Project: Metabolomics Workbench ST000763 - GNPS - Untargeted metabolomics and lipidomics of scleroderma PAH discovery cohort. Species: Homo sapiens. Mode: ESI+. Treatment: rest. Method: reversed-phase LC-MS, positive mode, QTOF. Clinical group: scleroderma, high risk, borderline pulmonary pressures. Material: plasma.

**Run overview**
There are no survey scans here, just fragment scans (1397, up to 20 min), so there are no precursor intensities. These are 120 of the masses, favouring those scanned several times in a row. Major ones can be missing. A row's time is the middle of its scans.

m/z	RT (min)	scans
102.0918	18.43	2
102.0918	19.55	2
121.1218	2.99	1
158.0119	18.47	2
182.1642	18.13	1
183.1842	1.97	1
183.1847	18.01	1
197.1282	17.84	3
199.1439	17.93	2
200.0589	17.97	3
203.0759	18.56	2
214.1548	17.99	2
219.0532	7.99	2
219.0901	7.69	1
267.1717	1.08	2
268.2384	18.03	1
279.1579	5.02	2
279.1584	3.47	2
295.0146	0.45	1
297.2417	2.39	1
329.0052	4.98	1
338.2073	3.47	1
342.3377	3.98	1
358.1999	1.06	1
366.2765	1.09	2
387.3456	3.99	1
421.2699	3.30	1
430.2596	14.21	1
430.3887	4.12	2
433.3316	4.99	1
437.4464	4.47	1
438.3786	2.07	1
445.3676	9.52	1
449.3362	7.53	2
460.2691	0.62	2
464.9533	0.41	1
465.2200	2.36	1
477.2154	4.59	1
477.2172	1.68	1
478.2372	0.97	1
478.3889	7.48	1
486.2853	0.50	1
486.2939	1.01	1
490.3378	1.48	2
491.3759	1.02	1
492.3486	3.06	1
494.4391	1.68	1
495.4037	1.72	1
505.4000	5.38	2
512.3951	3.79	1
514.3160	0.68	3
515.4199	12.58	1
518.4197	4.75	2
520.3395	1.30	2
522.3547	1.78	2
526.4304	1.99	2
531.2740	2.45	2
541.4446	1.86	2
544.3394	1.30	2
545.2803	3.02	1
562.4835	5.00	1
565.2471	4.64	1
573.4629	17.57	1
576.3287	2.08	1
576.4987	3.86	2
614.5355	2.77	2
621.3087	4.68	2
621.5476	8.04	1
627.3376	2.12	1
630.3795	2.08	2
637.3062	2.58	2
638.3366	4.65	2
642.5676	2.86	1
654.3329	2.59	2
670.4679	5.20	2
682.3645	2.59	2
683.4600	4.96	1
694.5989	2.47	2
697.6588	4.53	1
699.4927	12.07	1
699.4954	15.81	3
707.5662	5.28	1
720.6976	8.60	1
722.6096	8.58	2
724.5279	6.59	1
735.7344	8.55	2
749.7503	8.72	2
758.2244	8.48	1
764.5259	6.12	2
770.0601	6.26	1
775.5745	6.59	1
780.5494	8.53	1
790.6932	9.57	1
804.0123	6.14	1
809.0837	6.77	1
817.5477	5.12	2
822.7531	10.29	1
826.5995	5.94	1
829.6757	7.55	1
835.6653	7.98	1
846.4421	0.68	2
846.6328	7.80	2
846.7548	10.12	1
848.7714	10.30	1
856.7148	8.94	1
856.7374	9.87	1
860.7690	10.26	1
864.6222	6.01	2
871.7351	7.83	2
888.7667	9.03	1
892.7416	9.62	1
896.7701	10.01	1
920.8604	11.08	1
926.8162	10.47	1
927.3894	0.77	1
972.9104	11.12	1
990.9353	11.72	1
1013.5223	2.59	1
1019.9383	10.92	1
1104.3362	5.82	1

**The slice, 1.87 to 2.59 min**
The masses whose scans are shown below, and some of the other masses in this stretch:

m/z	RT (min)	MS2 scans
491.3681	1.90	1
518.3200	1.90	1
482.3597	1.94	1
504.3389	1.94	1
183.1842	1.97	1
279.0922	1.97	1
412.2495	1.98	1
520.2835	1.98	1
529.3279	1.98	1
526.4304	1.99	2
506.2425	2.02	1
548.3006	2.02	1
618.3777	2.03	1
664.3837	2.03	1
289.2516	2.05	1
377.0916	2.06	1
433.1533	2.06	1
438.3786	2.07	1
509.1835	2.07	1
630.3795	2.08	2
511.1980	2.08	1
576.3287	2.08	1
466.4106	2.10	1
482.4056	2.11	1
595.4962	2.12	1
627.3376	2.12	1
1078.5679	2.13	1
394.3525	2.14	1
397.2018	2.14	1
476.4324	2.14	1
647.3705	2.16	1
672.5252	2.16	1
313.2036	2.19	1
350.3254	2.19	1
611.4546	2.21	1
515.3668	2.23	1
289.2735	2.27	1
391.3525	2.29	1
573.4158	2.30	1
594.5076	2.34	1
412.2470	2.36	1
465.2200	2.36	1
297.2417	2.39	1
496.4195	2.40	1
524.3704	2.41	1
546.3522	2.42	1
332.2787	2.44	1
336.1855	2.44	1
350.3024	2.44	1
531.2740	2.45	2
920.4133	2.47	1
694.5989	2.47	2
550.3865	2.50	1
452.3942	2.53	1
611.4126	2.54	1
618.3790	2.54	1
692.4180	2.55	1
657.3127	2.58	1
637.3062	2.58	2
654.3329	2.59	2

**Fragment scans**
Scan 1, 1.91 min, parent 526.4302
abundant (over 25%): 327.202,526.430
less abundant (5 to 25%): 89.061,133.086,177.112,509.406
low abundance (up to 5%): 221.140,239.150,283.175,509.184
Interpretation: Fragment formulas: 509.406 C27H57O8+, 327.202 C14H31O8+, 283.175 C12H27O7+. Ion C27H60NO8+, likely [M+NH4]+ of C27H56O8; structure open. Estimated probability 0.92. Class: Organooxygen compounds.

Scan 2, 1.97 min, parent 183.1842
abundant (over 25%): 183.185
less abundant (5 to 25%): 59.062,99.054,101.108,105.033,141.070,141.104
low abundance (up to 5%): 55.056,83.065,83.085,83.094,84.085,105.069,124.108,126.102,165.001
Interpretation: By mass alone: 83.085 C6H11+. No confident formula. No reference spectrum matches.

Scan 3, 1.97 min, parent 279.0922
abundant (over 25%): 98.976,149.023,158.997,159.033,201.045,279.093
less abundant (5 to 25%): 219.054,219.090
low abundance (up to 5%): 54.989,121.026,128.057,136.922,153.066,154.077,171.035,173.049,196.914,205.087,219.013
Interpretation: Losses from the precursor: C6H6 to 201.045. Ion formula C18H16OP+; adduct and structure open. Much of the strong signal is not assigned to this ion.

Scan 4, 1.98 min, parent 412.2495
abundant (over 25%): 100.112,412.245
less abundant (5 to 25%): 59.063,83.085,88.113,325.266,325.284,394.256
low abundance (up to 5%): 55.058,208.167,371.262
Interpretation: By mass alone: 100.112 C6H14N+, 88.113 C5H14N+, 83.085 C6H11+. No confident formula. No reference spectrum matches.

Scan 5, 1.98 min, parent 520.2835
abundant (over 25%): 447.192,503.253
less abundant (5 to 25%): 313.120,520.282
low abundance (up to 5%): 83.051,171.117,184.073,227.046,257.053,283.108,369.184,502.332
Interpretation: Formula candidates: C28H43NO6P+ 0.12; C30H38N3O5+ 0.09. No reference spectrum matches.

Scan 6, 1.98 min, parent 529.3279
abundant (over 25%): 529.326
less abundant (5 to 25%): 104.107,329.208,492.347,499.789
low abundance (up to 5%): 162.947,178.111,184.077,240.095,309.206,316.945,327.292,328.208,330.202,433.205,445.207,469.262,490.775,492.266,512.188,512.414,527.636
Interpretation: By mass alone: 104.107 C5H14NO+. Commonly read as 104.107 (choline), though other structures fit. No confident formula. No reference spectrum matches.

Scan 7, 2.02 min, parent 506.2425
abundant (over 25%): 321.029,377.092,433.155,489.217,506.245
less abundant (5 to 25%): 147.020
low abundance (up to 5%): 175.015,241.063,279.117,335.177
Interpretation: Losses from the precursor: NH3 to 489.217. Peaks explained: 489.217 C23H39O7P2+, 433.155 C19H31O7P2+, 377.092 C15H23O7P2+, 321.029 C11H15O7P2+. Ion C23H42NO7P2+, likely [M+NH4]+ of C23H38O7P2; structure open. Estimated probability 0.81.
Structure candidates for C23H38O7P2 [M+NH4]+, most likely first: CC(C)(C)c1cc(C(C)(C)C)c(OP2OCC3(CO2)COP(=O)(O)OC3)c(C(C)(C)C)c1 (in silico), p=0.18; something else, p=0.82

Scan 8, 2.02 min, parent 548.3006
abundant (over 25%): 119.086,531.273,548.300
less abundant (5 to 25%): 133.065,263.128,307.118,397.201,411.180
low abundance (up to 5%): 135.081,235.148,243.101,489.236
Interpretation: Losses from the precursor: NH3 to 531.273. Assigned ions: 531.273 C33H39O6+, 119.086 C9H11+. Ion C33H42NO6+, likely [M+NH4]+ of C33H38O6; structure open. Estimated probability 0.90.

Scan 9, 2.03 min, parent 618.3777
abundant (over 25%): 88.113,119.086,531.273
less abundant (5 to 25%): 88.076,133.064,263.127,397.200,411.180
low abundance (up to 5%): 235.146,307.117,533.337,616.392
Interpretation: By mass alone: 119.086 C9H11+, 88.113 C5H14N+, 88.076 C4H10NO+. Formula candidates: C38H52NO6+ 0.33. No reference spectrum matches.

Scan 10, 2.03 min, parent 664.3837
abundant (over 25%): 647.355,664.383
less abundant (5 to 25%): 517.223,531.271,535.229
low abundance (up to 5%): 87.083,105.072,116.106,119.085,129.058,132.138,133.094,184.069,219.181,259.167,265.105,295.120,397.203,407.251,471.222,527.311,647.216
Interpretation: By mass alone: 132.138 C7H18NO+. No confident formula. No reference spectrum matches.

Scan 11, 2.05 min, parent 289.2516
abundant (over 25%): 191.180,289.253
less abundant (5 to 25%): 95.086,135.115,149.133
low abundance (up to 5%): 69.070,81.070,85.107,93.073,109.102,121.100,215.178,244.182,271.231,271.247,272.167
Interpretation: Peaks explained: 191.180 C14H23+, 149.133 C11H17+, 95.086 C7H11+. Ion formula C20H33O+; adduct and structure open. Estimated probability 1.00.

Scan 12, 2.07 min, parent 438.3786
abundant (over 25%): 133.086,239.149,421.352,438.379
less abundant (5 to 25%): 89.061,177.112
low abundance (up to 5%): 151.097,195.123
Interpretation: Fragment formulas: 421.352 C23H49O6+, 239.149 C10H23O6+. Ion C23H52NO6+, likely [M+NH4]+ of C23H48O6; structure open. Estimated probability 0.98. Class: Organooxygen compounds.
Structure candidates for C23H48O6 [M+NH4]+, most likely first: 2-[2-[2-[2-(2-tridecoxyethoxy)ethoxy]ethoxy]ethoxy]ethanol, CCCCCCCCCCCCCOCCOCCOCCOCCOCCO, p=0.20; CCCCCCCCCCCC(C)OCCOCCOCCOCCOCCO (in silico), p=0.08; CC(C)CC(C)CCCC(C)CCOCCOCCOCCOCCOCCO, p=0.03; something else, p=0.69

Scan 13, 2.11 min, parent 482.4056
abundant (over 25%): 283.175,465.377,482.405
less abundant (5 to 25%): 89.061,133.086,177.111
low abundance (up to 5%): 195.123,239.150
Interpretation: Fragment formulas: 465.377 C25H53O7+, 283.175 C12H27O7+. Ion C25H56NO7+, likely [M+NH4]+ of C25H52O7; structure open. Estimated probability 0.94. Class: Organooxygen compounds.
Structure candidates for C25H52O7 [M+NH4]+, most likely first: CCCCCCCCCCCCCOCCOCCOCCOCCOCCOCCO, p=0.22; CCCCCCCCCCCC(C)OCCOCCOCCOCCOCCOCCO (in silico), p=0.10; something else, p=0.68

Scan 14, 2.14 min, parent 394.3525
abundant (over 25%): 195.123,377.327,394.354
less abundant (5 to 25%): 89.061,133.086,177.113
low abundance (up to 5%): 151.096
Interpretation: Fragments: 377.327 C21H45O5+, 195.123 C8H19O5+, 151.096 C6H15O4+. Ion C21H48NO5+, likely [M+NH4]+ of C21H44O5; structure open. Estimated probability 0.95. Class: Organooxygen compounds.
Structure candidates for C21H44O5 [M+NH4]+, most likely first: 2-[2-[2-(2-tridecoxyethoxy)ethoxy]ethoxy]ethanol, CCCCCCCCCCCCCOCCOCCOCCOCCO, p=0.26; 2-[2-[2-[2-(11-methyldodecoxy)ethoxy]ethoxy]ethoxy]ethanol, CC(C)CCCCCCCCCCOCCOCCOCCOCCO, p=0.03; something else, p=0.71

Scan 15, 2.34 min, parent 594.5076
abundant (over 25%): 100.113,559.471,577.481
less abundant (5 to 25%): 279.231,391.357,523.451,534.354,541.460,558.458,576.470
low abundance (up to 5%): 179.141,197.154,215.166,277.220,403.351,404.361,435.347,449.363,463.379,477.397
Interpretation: Ion formula probably C36H68NO5+. This ion alone may not settle the call. Estimated probability 0.87.

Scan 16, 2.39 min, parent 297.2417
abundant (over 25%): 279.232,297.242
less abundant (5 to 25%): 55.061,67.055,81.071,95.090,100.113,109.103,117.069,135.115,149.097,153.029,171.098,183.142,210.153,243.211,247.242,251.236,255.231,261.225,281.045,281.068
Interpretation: Assigned product ions: 279.232 C18H31O2+, 255.231 C16H31O2+, 251.236 C17H31O+, 243.211 C18H27+, 149.097 C10H13O+, 67.055 C5H7+. Ion formula C18H33O3+; adduct and structure open. Estimated probability 0.99.

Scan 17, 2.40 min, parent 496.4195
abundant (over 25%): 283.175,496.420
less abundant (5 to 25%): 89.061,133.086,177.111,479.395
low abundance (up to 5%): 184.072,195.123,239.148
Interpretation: Assigned product ions: 479.395 C26H55O7+, 283.175 C12H27O7+, 239.148 C10H23O6+. Ion C26H58NO7+, likely [M+NH4]+ of C26H54O7; structure open. Estimated probability 0.99. Class: Organooxygen compounds.

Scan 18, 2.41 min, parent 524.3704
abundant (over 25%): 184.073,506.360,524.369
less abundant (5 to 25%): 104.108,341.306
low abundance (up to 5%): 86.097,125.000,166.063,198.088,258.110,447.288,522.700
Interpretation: Fragments: 506.360 C26H53NO6P+, 184.073 C5H15NO4P+, 104.108 C5H14NO+. Lipid: LPC 18:0 (C26H54NO7P, [M+H]+).

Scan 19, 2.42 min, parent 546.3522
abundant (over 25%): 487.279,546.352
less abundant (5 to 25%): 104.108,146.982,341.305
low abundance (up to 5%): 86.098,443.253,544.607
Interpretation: Comes out with scan 18, and together they fit one molecule, C26H54NO7P, as [M+H]+ there and [M+Na]+ here. Losses: C3H9N (trimethylamine) to 487.279. Characteristic ions: 104.108 choline. Lipid LPC 18:0 (C26H54NO7P, [M+Na]+), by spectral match. Compound class: lysophosphatidylcholine.

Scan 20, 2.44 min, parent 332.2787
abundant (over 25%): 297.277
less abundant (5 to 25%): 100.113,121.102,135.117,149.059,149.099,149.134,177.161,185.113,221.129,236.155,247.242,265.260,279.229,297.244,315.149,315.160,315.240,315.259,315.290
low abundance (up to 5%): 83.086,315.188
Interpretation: Losses from the precursor: H2O + NH3 to 297.244. Ion formula probably C18H38NO4+. This spectrum alone may not be enough to confirm it. Much of the strong signal is not assigned to this ion.

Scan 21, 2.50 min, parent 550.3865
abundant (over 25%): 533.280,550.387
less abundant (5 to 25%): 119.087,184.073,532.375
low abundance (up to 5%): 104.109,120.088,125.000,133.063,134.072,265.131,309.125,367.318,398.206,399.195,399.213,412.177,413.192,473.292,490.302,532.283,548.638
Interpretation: Fragments: 532.375 C28H55NO6P+, 184.073 C5H15NO4P+. LPC 20:1, C28H56NO7P, [M+H]+; lysophosphatidylcholine by its class-specific fragments.

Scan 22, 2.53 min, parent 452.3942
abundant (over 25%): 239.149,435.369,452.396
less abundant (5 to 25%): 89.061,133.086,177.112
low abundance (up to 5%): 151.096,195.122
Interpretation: Assigned ions: 435.369 C24H51O6+, 239.149 C10H23O6+. Ion C24H54NO6+, likely [M+NH4]+ of C24H50O6; structure open. Estimated probability 0.98. Class: Organooxygen compounds.
Structure candidates for C24H50O6 [M+NH4]+, most likely first: CCCCCCCCCCCCCCOCCOCCOCCOCCOCCO, p=0.43; CCCCCCCCCCCCC(C)OCCOCCOCCOCCOCCO (in silico), p=0.05; something else, p=0.52

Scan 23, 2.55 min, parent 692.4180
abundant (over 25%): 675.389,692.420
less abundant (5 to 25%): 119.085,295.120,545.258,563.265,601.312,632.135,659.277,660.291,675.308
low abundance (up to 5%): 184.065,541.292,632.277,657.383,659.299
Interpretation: By mass alone: 119.085 C9H11+. No confident formula. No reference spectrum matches.

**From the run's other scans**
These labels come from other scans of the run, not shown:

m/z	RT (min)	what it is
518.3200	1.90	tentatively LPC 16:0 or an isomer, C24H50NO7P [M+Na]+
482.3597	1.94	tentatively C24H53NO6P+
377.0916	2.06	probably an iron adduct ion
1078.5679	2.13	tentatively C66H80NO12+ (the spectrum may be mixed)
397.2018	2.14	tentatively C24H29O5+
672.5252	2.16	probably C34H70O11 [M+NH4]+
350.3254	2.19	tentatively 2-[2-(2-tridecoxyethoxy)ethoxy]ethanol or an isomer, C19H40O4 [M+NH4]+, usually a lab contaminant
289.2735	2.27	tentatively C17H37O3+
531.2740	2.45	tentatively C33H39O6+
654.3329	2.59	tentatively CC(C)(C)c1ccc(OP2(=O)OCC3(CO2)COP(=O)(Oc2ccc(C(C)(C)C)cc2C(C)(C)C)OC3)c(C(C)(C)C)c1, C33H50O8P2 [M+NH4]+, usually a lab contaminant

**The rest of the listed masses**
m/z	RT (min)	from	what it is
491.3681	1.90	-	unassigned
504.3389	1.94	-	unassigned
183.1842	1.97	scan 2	unassigned
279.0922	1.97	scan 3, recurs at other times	probably C18H16OP+ (the spectrum may be mixed) (perhaps background, or a peak's tail)
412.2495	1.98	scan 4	unassigned
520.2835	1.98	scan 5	unassigned
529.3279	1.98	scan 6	unassigned
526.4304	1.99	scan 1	probably C27H56O8 [M+NH4]+, in a PEG-type series, so probably a contaminant
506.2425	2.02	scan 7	probably C23H38O7P2 [M+NH4]+
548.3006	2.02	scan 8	probably C33H38O6 [M+NH4]+
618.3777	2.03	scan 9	unassigned
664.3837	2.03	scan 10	unassigned
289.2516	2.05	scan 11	C20H33O+
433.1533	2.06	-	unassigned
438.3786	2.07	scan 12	probably C23H48O6 [M+NH4]+, in a PEG-type series, so probably a contaminant
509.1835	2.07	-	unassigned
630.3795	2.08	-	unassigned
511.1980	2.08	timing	probably [M+Na]+ of the molecule that gives 506.2425 (C23H38O7P2)
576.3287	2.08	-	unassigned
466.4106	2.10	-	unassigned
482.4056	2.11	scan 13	probably C25H52O7 [M+NH4]+, in a PEG-type series, so probably a contaminant
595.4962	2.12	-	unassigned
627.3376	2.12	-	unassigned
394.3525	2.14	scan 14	probably C21H44O5 [M+NH4]+, in a PEG-type series, so probably a contaminant
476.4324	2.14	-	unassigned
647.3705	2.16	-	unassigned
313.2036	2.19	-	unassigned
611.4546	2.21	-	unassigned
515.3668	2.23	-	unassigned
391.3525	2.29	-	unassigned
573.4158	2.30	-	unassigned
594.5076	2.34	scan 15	tentatively C36H68NO5+
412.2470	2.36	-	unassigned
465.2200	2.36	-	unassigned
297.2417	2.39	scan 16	C18H33O3+
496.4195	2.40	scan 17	probably C26H54O7 [M+NH4]+, in a PEG-type series, so probably a contaminant
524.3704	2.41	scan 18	LPC 18:0, C26H54NO7P [M+H]+
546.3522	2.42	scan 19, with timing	probably [M+Na]+ of the molecule that gives 524.3704 (LPC 18:0)
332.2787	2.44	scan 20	tentatively C18H38NO4+ (the spectrum may be mixed)
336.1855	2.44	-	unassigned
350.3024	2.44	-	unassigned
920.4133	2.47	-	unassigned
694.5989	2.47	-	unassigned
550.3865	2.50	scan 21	LPC 20:1, C28H56NO7P [M+H]+
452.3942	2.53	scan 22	probably C24H50O6 [M+NH4]+, in a PEG-type series, so probably a contaminant
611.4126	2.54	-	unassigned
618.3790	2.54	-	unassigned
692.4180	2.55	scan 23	unassigned
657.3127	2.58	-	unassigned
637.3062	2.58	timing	probably [M+H]+ of the molecule that gives 654.3329 (C33H50O8P2), usually a lab contaminant

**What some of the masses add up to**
- At 2.02 min, 2 masses probably come from one molecule, C23H38O7P2: 506.2425 [M+NH4]+ and 511.1980 [M+Na]+.
- At 2.41 min, 2 masses probably come from one molecule, LPC 18:0 (C26H54NO7P): 524.3704 [M+H]+ and 546.3522 [M+Na]+.
- At 2.59 min, 2 masses probably come from one molecule, tentatively CC(C)(C)c1ccc(OP2(=O)OCC3(CO2)COP(=O)(Oc2ccc(C(C)(C)C)cc2C(C)(C)C)OC3)c(C(C)(C)C)c1 (C33H50O8P2), usually a lab contaminant: 654.3329 [M+NH4]+ and 637.3062 [M+H]+.